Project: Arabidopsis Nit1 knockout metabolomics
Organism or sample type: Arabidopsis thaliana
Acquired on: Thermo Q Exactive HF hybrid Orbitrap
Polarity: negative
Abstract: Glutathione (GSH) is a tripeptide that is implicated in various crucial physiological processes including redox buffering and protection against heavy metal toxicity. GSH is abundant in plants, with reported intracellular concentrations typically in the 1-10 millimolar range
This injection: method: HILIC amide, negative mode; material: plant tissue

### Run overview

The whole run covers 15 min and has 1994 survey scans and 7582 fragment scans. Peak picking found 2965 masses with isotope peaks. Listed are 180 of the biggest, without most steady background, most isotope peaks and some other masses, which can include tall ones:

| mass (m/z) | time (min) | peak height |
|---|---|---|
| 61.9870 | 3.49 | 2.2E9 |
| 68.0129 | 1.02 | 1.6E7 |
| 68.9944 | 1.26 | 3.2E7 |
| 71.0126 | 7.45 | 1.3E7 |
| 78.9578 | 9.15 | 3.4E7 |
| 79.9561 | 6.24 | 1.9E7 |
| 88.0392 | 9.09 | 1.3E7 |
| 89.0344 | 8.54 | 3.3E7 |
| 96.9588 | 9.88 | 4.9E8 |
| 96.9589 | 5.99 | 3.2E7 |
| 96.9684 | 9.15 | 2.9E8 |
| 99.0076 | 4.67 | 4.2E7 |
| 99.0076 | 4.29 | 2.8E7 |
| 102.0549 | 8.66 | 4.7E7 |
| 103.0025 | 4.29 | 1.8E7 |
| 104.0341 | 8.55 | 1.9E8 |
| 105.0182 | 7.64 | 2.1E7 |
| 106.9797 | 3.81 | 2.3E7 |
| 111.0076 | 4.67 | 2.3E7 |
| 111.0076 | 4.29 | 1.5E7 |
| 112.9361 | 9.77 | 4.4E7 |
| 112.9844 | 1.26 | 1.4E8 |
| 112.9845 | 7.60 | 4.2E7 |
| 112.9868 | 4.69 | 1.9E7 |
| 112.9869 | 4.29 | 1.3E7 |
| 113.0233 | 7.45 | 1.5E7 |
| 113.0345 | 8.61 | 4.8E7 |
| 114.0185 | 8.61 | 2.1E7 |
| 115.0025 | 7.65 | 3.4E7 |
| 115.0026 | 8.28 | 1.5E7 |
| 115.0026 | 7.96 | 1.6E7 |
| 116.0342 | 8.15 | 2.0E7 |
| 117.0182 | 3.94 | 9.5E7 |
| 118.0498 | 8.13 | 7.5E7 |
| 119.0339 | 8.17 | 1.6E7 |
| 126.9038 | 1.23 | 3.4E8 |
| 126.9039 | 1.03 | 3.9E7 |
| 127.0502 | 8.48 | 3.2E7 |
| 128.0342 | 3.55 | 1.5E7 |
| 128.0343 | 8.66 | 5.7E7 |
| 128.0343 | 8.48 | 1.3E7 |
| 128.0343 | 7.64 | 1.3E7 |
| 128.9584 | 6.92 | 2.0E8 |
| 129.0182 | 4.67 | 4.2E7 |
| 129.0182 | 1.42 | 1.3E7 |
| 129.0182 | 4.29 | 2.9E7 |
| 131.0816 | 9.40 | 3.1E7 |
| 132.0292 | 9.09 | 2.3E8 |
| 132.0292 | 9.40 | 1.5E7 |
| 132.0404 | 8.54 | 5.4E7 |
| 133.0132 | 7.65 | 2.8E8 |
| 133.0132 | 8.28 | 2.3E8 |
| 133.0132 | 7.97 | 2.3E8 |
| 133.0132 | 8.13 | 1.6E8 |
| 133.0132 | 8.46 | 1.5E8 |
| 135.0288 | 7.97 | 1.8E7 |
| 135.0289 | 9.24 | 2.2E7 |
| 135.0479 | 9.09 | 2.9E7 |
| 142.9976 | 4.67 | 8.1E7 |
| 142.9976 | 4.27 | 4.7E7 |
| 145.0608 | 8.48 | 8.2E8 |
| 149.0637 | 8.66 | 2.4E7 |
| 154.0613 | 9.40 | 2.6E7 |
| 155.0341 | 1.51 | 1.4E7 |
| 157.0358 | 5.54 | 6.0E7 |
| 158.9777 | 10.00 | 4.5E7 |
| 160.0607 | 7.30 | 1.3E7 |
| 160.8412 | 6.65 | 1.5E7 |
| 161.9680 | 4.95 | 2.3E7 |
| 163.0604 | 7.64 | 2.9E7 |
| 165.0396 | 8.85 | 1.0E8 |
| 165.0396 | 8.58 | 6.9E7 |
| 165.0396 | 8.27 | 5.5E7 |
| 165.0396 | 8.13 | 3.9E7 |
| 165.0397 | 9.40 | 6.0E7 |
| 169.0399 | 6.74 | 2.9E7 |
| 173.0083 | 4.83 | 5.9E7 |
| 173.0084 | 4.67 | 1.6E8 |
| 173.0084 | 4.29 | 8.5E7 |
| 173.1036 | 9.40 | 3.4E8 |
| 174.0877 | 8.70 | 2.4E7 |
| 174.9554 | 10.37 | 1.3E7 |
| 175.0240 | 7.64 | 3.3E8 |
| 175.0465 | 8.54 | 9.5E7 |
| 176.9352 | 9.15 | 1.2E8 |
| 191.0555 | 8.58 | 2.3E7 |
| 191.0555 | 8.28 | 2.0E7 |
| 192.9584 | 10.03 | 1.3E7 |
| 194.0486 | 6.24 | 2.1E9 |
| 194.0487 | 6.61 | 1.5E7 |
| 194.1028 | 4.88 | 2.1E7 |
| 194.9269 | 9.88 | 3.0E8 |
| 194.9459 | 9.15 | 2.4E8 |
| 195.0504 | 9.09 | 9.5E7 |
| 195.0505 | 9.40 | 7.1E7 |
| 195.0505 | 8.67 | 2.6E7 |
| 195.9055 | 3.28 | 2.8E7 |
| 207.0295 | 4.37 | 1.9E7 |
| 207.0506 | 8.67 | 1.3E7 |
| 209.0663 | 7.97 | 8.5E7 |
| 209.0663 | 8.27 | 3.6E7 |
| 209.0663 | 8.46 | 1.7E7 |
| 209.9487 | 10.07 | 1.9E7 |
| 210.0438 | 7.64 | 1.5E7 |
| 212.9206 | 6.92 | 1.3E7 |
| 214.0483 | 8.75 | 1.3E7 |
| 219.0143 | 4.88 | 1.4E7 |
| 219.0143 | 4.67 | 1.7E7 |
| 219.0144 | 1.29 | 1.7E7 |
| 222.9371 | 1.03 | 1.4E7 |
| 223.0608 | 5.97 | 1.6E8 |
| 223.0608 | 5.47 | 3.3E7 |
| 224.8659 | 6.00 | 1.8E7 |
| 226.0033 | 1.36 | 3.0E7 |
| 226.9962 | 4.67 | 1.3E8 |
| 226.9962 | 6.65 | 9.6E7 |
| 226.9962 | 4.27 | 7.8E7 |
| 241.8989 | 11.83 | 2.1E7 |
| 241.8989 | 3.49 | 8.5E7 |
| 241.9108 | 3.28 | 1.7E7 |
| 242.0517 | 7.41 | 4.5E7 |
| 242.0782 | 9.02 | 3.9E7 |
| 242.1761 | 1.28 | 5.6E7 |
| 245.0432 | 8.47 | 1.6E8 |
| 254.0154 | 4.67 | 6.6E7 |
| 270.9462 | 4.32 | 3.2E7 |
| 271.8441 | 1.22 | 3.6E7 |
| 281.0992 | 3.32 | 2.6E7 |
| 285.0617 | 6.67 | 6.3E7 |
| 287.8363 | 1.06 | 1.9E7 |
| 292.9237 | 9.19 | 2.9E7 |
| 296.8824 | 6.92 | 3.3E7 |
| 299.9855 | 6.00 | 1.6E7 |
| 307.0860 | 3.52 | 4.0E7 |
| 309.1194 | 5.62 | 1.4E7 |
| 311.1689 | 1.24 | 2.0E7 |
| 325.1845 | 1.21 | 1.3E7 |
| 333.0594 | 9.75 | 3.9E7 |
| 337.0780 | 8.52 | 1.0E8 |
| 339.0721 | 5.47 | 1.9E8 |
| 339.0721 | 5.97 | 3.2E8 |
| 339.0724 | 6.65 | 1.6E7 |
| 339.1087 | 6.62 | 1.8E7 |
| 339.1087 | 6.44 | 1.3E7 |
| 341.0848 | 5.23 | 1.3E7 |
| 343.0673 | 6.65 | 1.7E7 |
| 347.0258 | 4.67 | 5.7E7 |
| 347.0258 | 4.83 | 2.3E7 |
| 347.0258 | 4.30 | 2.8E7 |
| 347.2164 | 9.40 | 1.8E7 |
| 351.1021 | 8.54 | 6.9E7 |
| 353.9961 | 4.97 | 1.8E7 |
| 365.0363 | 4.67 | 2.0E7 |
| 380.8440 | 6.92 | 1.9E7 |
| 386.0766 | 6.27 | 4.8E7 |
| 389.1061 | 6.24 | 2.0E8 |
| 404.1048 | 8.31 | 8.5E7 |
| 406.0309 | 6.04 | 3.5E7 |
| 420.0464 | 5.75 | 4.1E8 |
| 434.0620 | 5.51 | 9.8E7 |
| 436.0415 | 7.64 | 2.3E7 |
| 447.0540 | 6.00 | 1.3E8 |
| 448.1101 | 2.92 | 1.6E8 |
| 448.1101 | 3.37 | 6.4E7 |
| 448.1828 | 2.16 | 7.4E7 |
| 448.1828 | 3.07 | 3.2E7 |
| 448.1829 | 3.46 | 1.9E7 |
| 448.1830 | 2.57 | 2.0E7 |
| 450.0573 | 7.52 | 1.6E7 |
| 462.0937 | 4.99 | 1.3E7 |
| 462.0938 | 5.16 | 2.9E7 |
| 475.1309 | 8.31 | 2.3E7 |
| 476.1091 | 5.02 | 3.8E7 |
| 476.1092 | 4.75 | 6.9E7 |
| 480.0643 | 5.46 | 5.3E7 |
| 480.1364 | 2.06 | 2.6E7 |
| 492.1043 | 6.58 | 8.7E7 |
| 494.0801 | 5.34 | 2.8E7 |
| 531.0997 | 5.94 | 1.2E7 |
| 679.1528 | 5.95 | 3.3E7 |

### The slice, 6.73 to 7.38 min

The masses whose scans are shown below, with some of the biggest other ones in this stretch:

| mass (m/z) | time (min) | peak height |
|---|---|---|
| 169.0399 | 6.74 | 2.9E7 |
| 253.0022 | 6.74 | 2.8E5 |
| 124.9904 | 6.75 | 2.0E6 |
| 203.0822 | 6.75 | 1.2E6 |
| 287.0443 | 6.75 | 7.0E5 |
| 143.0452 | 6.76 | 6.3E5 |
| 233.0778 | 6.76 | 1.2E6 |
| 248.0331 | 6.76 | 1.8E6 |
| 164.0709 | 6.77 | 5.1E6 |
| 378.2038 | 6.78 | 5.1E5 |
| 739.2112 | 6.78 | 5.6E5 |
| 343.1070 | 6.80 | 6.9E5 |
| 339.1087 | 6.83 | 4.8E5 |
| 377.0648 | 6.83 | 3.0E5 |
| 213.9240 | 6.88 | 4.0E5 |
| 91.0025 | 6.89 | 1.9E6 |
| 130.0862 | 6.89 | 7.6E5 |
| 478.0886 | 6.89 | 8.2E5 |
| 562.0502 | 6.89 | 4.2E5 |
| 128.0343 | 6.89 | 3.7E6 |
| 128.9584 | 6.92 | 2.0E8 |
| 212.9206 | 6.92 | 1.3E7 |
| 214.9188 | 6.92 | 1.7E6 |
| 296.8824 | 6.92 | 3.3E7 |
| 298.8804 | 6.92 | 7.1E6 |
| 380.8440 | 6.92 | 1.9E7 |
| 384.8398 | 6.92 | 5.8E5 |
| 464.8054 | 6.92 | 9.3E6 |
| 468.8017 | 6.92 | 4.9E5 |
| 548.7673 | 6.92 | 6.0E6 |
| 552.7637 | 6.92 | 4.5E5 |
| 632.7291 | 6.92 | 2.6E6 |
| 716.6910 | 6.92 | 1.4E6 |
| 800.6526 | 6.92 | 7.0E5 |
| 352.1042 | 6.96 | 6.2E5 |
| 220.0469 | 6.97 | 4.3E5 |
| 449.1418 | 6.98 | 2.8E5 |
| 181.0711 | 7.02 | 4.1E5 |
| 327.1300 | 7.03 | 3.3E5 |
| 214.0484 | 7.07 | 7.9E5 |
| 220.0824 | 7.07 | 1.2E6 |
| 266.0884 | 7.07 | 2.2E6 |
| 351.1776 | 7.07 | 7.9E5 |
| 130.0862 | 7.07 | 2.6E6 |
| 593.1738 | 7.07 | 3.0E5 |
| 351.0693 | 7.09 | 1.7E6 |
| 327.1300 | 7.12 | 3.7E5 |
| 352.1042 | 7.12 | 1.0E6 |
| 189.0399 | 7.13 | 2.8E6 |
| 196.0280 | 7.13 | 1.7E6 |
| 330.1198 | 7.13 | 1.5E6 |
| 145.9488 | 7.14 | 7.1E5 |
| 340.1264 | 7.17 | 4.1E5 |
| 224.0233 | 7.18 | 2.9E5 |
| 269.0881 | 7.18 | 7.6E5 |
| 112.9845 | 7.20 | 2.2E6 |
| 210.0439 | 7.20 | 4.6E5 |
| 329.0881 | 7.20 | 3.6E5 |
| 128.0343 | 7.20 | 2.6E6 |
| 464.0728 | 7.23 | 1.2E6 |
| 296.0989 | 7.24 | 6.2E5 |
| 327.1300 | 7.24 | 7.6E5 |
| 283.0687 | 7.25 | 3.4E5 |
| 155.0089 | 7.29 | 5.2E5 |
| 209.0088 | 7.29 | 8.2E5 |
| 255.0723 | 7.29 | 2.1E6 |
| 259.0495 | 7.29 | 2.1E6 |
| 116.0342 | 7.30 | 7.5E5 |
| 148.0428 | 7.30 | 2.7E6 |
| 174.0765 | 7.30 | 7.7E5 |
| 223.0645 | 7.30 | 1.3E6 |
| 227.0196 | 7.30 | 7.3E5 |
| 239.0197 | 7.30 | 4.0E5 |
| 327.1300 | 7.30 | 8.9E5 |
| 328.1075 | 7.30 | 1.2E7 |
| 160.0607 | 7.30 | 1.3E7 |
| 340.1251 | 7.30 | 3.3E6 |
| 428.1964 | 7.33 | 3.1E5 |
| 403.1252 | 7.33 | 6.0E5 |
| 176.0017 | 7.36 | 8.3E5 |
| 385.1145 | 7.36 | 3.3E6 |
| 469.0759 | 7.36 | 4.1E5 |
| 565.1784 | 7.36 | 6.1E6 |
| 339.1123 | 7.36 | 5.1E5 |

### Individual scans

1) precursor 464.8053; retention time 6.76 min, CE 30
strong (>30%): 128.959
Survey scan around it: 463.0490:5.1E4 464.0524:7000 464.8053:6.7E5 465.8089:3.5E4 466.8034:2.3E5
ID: Reads as inorganic or metal-containing ion. Estimated probability 0.65.

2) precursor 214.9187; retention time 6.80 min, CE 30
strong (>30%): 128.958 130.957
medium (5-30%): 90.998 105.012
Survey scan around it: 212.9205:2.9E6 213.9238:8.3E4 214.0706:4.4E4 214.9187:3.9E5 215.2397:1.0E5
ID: Reads as inorganic or metal-containing ion. Estimated probability 0.65.

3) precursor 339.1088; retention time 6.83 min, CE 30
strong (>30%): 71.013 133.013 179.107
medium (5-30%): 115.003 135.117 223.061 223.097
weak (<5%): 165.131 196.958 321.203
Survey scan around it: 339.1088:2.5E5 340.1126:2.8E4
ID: Ion C16H19O8-, likely [M-H]- of C16H20O8; structure open. Estimated probability 0.86.
Peak formulas, by exact mass: m/z 223.097 C12H15O4- | m/z 179.107 C11H15O2- | m/z 135.117 C10H15- | m/z 133.013 C4H5O5- | m/z 115.003 C4H3O4- | m/z 71.013 C3H3O2-

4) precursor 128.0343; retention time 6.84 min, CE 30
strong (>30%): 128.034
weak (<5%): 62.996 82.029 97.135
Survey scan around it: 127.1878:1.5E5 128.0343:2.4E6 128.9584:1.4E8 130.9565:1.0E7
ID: Best ion formula, uncertain: C5H6NO3-. Estimated probability 0.52.
Peak formulas, by exact mass: m/z 128.034 C5H6NO3- (precursor) | m/z 82.029 C4H4NO- (CH2O2 lost)

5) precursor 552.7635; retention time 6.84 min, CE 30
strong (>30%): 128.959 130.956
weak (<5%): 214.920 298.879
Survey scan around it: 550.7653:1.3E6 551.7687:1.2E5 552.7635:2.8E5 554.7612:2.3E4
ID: Reads as inorganic or metal-containing ion. Estimated probability 0.80.

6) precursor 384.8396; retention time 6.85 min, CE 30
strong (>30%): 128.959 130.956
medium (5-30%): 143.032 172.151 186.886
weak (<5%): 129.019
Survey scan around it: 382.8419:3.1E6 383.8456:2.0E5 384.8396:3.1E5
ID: Reads as inorganic or metal-containing ion. Estimated probability 0.65.

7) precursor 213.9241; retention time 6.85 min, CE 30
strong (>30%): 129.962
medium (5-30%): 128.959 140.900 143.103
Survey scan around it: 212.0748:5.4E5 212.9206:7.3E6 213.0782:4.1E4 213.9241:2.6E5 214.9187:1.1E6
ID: Reads as inorganic or metal-containing ion. Estimated probability 0.65.

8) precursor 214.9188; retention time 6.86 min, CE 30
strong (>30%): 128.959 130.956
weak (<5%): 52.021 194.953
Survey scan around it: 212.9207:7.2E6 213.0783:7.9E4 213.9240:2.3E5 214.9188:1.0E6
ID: Reads as inorganic or metal-containing ion. Estimated probability 0.65.

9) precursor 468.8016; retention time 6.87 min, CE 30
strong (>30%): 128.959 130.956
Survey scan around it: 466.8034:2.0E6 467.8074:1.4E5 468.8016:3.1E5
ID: Reads as inorganic or metal-containing ion. Estimated probability 0.65.

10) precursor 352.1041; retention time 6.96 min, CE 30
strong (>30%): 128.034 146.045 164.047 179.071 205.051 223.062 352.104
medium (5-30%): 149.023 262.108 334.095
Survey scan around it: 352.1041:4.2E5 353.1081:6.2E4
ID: Precursor loses C8H13NO5 to 149.023. Small ions: 128.034 C5H6NO3-. No formula scored well. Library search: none.

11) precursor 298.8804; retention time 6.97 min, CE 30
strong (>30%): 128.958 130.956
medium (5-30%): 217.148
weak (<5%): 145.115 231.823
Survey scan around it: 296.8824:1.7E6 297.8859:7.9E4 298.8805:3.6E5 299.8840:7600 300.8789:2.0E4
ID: Reads as inorganic or metal-containing ion. Estimated probability 0.65.

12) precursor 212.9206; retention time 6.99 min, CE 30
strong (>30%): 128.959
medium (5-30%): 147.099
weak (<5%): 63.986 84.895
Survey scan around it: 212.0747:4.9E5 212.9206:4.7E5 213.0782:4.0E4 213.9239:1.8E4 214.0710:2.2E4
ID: Reads as inorganic or metal-containing ion. Estimated probability 0.65.

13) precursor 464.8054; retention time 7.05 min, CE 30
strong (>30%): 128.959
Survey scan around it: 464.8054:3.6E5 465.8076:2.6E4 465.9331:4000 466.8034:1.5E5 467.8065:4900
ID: Reads as inorganic or metal-containing ion. Estimated probability 0.65.

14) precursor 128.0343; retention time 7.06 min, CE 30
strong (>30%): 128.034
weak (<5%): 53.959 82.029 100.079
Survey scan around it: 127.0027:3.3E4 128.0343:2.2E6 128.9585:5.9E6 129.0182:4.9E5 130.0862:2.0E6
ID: Best ion formula, uncertain: C5H6NO3-.

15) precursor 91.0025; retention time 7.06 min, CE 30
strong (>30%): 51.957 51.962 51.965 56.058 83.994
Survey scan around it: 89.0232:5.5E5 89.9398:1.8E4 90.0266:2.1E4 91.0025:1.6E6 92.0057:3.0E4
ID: Reads as inorganic or metal-containing ion. Estimated probability 0.65.

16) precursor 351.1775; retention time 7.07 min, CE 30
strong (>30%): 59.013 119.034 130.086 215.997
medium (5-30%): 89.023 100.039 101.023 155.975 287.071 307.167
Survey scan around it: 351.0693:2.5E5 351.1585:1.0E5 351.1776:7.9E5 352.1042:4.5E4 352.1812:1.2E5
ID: Small ions: 101.023 C4H5O3-, 89.023 C3H5O3-, 59.013 C2H3O2-. No formula scored well. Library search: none.

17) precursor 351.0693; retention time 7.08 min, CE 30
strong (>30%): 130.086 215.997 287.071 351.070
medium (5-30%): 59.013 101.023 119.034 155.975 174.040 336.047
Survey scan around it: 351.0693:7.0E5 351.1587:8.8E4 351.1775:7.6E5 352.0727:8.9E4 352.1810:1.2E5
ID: Small ions: 59.013 C2H3O2-. Ranked ion formulas (unconfirmed): C12H19N2O6S2- 0.34. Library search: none. The spectrum may be mixed.

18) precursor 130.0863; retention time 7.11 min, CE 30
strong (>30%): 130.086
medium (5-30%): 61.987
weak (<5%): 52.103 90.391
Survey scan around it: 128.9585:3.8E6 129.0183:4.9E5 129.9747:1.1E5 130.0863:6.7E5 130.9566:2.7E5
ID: The ion is C6H12NO2-. This scan alone may not settle the call.

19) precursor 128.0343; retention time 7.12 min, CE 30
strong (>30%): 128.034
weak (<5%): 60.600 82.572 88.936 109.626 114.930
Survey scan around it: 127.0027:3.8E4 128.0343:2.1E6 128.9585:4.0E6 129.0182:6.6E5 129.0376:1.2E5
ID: Best ion formula, uncertain: C5H6NO3-. This scan alone may not settle the call.

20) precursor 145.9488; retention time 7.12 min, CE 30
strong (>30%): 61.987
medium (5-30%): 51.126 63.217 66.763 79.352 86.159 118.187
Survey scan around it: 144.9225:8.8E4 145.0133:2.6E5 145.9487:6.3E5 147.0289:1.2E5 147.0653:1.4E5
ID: Reads as inorganic or metal-containing ion. This scan alone may not settle the call. Estimated probability 0.74.

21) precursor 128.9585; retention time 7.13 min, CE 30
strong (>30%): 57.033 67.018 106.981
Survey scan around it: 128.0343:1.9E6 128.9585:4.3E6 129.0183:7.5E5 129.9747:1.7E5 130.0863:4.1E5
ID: Best ion formula, uncertain: C3HN2S2-. Some main peaks are unassigned, so the spectrum may be mixed.

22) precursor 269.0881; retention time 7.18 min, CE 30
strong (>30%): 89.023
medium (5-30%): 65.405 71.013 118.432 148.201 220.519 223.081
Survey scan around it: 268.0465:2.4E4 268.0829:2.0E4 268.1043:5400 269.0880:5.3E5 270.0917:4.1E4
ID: The ion is C9H17O9-. Estimated probability 1.00.
Peak formulas, by exact mass: m/z 223.081 C8H15O7- (CH2O2 lost) | m/z 89.023 C3H5O3- | m/z 71.013 C3H3O2-

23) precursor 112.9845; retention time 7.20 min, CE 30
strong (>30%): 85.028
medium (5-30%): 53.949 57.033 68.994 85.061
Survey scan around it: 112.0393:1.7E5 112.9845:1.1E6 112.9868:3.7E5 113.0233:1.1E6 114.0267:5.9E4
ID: The ion is C2F3O2-. Some main peaks are unassigned, so the spectrum may be mixed. The spectrum may be mixed.

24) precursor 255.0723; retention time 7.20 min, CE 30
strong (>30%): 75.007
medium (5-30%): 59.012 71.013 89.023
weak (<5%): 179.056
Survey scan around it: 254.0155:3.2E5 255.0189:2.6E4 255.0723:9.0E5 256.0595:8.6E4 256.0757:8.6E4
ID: Best ion formula, uncertain: C8H15O9-. Estimated probability 0.81.
Possible structures for C8H16O9 [M-H]- (probability): O=C(CO)OC(O)C(O)C(O)C(O)C(O)CO: 0.19 | 2,3,4,5,6,7,8-heptahydroxyoctanoic acid, O=C(O)C(O)C(O)C(O)C(O)C(O)C(O)CO: 0.08 | 2-[(2R,3S,4R,5R)-1,2,3,4,5,6-hexahydroxyhexoxy]acetic acid, O=C(O)COC(O)C(O)C(O)C(O)C(O)CO: 0.07 | none of these: 0.66
Peak formulas, by exact mass: m/z 89.023 C3H5O3- | m/z 75.007 C2H3O3- | m/z 71.013 C3H3O2- | m/z 59.012 C2H3O2-

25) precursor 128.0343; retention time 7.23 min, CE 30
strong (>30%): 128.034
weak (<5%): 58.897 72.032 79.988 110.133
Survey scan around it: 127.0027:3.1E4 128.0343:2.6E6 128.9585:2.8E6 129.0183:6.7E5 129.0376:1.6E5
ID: Best ion formula, uncertain: C5H6NO3-. This scan alone may not settle the call.

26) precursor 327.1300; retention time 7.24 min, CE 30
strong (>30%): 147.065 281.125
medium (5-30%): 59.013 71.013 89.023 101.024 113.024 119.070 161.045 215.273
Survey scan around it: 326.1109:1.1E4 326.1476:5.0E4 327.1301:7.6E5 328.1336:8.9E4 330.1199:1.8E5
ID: The ion is C12H23O10-. Estimated probability 1.00.
Peak formulas, by exact mass: m/z 161.045 C6H9O5- | m/z 147.065 C6H11O4- | m/z 119.070 C5H11O3- | m/z 113.024 C5H5O3- | m/z 101.024 C4H5O3- | m/z 89.023 C3H5O3- | m/z 71.013 C3H3O2- | m/z 59.013 C2H3O2-

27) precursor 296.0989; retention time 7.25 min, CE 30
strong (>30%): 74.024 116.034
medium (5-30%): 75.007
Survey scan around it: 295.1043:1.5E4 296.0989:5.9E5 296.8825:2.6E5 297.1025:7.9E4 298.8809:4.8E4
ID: Best ion formula, uncertain: C10H18NO9-. Estimated probability 0.68.
Possible structures for C9H17NO7 [M+HCOO]- (probability): CC(=O)NCC(=O)OCC(O)C(O)C(O)CO (in silico): 0.16 | none of these: 0.84
Peak formulas, by exact mass: m/z 116.034 C4H6NO3- | m/z 75.007 C2H3O3- | m/z 74.024 C2H4NO2-

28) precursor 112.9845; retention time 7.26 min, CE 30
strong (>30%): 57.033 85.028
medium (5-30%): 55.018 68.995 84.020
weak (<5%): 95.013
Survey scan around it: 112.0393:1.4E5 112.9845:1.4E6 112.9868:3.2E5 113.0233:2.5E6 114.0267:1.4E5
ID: The ion is C2F3O2-. Some main peaks are unassigned, so the spectrum may be mixed. The spectrum may be mixed.

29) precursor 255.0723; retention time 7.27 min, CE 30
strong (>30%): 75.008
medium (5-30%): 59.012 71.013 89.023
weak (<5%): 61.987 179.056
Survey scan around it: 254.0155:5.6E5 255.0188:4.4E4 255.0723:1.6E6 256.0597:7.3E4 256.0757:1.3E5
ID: Best ion formula, uncertain: C8H15O9-. Estimated probability 0.81.
Possible structures for C8H16O9 [M-H]- (probability): O=C(CO)OC(O)C(O)C(O)C(O)C(O)CO: 0.19 | 2,3,4,5,6,7,8-heptahydroxyoctanoic acid, O=C(O)C(O)C(O)C(O)C(O)C(O)C(O)CO: 0.08 | 2-[(2R,3S,4R,5R)-1,2,3,4,5,6-hexahydroxyhexoxy]acetic acid, O=C(O)COC(O)C(O)C(O)C(O)C(O)CO: 0.07 | none of these: 0.66
Peak formulas, by exact mass: m/z 89.023 C3H5O3- | m/z 75.008 C2H3O3- | m/z 71.013 C3H3O2- | m/z 59.012 C2H3O2-

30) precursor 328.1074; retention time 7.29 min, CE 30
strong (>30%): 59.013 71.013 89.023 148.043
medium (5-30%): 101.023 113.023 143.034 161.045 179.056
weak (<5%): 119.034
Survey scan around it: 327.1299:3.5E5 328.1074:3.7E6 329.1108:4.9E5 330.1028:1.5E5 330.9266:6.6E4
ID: Precursor loses C6H12O6 to 148.043. Small ions: 113.023 C5H5O3-, 101.023 C4H5O3-, 89.023 C3H5O3-, 71.013 C3H3O2-, 59.013 C2H3O2-. Ranked ion formulas (unconfirmed): C11H22NO8S- 0.45; C11H24NO6P2- 0.16. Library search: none.

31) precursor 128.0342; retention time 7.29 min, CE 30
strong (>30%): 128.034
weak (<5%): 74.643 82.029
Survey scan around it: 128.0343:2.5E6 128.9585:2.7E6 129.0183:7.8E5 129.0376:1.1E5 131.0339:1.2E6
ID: The ion is C5H6NO3-. This scan alone may not settle the call. Estimated probability 0.96.
Peak formulas, by exact mass: m/z 128.034 C5H6NO3- (precursor) | m/z 82.029 C4H4NO- (CH2O2 lost)

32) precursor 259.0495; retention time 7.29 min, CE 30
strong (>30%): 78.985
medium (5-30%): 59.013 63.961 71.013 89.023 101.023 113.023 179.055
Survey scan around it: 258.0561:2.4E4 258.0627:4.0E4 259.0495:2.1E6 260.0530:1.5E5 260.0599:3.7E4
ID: Tentatively 1-methylsulfonylhexane-1,2,3,4,5,6-hexol, CS(=O)(=O)C(O)C(O)C(O)C(O)C(O)CO (C7H16O8S, [M-H]-). Estimated probability 0.68.
Possible structures for C7H16O8S [M-H]- (probability): 1-methylsulfonylhexane-1,2,3,4,5,6-hexol, CS(=O)(=O)C(O)C(O)C(O)C(O)C(O)CO: 0.68 | none of these: 0.32
Peak formulas, by exact mass: m/z 179.055 C6H11O6- (CH4O2S lost) | m/z 113.023 C5H5O3- | m/z 101.023 C4H5O3- | m/z 89.023 C3H5O3- | m/z 78.985 CH3O2S- | m/z 71.013 C3H3O2- | m/z 59.013 C2H3O2-

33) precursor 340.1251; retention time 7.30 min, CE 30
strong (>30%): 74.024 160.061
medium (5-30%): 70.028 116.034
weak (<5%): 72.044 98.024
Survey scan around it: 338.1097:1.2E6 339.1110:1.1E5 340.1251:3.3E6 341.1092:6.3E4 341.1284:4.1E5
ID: Best ion formula, uncertain: C12H22NO10-. Another ion of the same compound would help confirm this. Estimated probability 0.83.
Peak formulas, by exact mass: m/z 160.061 C6H10NO4- | m/z 116.034 C4H6NO3- | m/z 98.024 C4H4NO2- | m/z 74.024 C2H4NO2- | m/z 70.028 C3H4NO-

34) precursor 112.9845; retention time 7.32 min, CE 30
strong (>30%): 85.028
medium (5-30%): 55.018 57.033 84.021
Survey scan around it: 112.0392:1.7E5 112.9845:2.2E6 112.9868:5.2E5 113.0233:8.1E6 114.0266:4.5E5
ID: The ion is C2F3O2-. Some main peaks are unassigned, so the spectrum may be mixed. The spectrum may be mixed.

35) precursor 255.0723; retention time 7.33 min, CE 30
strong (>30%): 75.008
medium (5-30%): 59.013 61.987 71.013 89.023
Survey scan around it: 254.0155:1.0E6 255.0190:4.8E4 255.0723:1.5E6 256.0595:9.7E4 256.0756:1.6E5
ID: Best ion formula, uncertain: C8H15O9-. Estimated probability 0.81.
Possible structures for C8H16O9 [M-H]- (probability): O=C(CO)OC(O)C(O)C(O)C(O)C(O)CO: 0.19 | 2,3,4,5,6,7,8-heptahydroxyoctanoic acid, O=C(O)C(O)C(O)C(O)C(O)C(O)C(O)CO: 0.08 | 2-[(2R,3S,4R,5R)-1,2,3,4,5,6-hexahydroxyhexoxy]acetic acid, O=C(O)COC(O)C(O)C(O)C(O)C(O)CO: 0.07 | none of these: 0.66
Peak formulas, by exact mass: m/z 89.023 C3H5O3- | m/z 75.008 C2H3O3- | m/z 71.013 C3H3O2- | m/z 59.013 C2H3O2-

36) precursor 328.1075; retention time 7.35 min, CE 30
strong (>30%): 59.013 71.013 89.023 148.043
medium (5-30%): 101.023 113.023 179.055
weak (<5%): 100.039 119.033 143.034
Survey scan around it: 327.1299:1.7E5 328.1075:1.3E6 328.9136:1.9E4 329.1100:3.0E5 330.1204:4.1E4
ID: Precursor loses C6H12O6 to 148.043. Small ions: 113.023 C5H5O3-, 89.023 C3H5O3-, 71.013 C3H3O2-, 59.013 C2H3O2-. Ranked ion formulas (unconfirmed): C11H22NO8S- 0.18; C11H24NO6P2- 0.14. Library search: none.

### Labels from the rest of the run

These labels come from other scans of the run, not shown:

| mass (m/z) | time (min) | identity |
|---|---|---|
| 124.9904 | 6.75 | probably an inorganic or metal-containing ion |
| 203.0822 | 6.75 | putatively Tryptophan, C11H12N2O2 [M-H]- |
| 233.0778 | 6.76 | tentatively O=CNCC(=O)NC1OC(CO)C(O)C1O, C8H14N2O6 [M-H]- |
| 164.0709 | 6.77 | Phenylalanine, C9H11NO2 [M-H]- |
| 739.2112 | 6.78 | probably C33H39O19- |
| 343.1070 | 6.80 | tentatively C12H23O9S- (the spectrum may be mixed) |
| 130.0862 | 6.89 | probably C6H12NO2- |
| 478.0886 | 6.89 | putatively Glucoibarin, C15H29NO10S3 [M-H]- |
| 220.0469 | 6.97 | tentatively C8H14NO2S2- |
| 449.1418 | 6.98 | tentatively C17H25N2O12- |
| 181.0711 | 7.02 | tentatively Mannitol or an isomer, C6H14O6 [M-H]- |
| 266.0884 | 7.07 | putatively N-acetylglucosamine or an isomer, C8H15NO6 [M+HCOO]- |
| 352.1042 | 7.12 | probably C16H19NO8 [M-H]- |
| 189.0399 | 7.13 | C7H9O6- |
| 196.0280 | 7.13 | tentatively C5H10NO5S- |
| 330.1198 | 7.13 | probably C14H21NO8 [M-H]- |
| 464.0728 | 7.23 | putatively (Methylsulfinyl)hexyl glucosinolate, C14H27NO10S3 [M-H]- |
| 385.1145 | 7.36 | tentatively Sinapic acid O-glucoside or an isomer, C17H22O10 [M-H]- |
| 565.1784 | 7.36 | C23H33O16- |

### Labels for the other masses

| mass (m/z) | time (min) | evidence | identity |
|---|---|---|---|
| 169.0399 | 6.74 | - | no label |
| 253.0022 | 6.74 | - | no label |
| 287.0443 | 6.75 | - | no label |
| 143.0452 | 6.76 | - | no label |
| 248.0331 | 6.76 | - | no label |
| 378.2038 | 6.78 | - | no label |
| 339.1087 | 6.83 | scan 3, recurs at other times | probably C16H20O8 [M-H]- (perhaps background, or a peak's tail) |
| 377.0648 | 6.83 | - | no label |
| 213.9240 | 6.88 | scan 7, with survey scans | probably an isotope peak of 212.9206 |
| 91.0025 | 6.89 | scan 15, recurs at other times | probably an inorganic or metal-containing ion (perhaps background, or a peak's tail) |
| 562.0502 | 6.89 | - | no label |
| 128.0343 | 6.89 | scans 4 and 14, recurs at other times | tentatively C5H6NO3- (perhaps background, or a peak's tail) |
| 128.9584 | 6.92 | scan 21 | tentatively C3HN2S2- (the spectrum may be mixed) |
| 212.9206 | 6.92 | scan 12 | probably an inorganic or metal-containing ion |
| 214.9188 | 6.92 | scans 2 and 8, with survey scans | probably an isotope peak of 212.9206 |
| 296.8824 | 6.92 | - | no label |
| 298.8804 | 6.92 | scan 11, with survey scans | probably an isotope peak of 296.8824 |
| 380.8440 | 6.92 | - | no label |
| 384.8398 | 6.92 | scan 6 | probably an inorganic or metal-containing ion |
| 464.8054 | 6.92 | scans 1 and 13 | probably an inorganic or metal-containing ion |
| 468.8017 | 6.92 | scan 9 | probably an inorganic or metal-containing ion |
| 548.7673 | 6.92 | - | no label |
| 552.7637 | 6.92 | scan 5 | probably an inorganic or metal-containing ion |
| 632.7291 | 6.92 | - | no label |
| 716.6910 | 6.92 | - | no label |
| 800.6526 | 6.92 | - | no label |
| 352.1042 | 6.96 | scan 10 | no label |
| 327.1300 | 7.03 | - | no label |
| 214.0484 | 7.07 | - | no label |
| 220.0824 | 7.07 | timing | probably [M-H]- of the molecule that gives 266.0884 (putatively N-acetylglucosamine or an isomer) |
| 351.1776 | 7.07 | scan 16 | no label |
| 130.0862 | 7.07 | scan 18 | probably C6H12NO2- |
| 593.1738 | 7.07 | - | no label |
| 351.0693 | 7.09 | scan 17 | no label |
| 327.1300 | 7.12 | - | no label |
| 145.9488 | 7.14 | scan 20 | probably an inorganic or metal-containing ion |
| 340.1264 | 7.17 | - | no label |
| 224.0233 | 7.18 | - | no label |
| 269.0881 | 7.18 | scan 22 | C9H17O9- |
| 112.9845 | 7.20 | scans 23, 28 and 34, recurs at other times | probably C2F3O2- (the spectrum may be mixed) (perhaps background, or a peak's tail) |
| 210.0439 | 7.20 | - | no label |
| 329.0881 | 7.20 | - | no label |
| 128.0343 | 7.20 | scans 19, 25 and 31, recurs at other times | tentatively C5H6NO3- (perhaps background, or a peak's tail) |
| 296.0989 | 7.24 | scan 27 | tentatively C10H18NO9- |
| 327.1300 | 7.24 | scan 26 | C12H23O10- |
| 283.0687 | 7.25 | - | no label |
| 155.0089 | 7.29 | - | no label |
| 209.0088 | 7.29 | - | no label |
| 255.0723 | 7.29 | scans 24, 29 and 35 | tentatively C8H15O9- |
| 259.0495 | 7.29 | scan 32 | tentatively 1-methylsulfonylhexane-1,2,3,4,5,6-hexol, C7H16O8S [M-H]- |
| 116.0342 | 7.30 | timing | probably an in-source fragment of the molecule that gives 340.1251 (tentatively C12H22NO10-) |
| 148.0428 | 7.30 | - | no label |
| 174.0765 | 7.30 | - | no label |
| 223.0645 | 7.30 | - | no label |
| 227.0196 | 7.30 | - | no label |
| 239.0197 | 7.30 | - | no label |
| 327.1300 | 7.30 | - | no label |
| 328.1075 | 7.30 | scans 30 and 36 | no label |
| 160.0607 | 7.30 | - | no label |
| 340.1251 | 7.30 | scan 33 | tentatively C12H22NO10- |
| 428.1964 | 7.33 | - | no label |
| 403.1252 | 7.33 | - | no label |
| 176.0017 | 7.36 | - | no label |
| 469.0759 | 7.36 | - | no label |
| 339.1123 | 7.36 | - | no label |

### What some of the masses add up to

- At 7.07 min, 2 masses probably come from one molecule, putatively N-acetylglucosamine or an isomer (C8H15NO6): 266.0884 [M+HCOO]- and 220.0824 [M-H]-.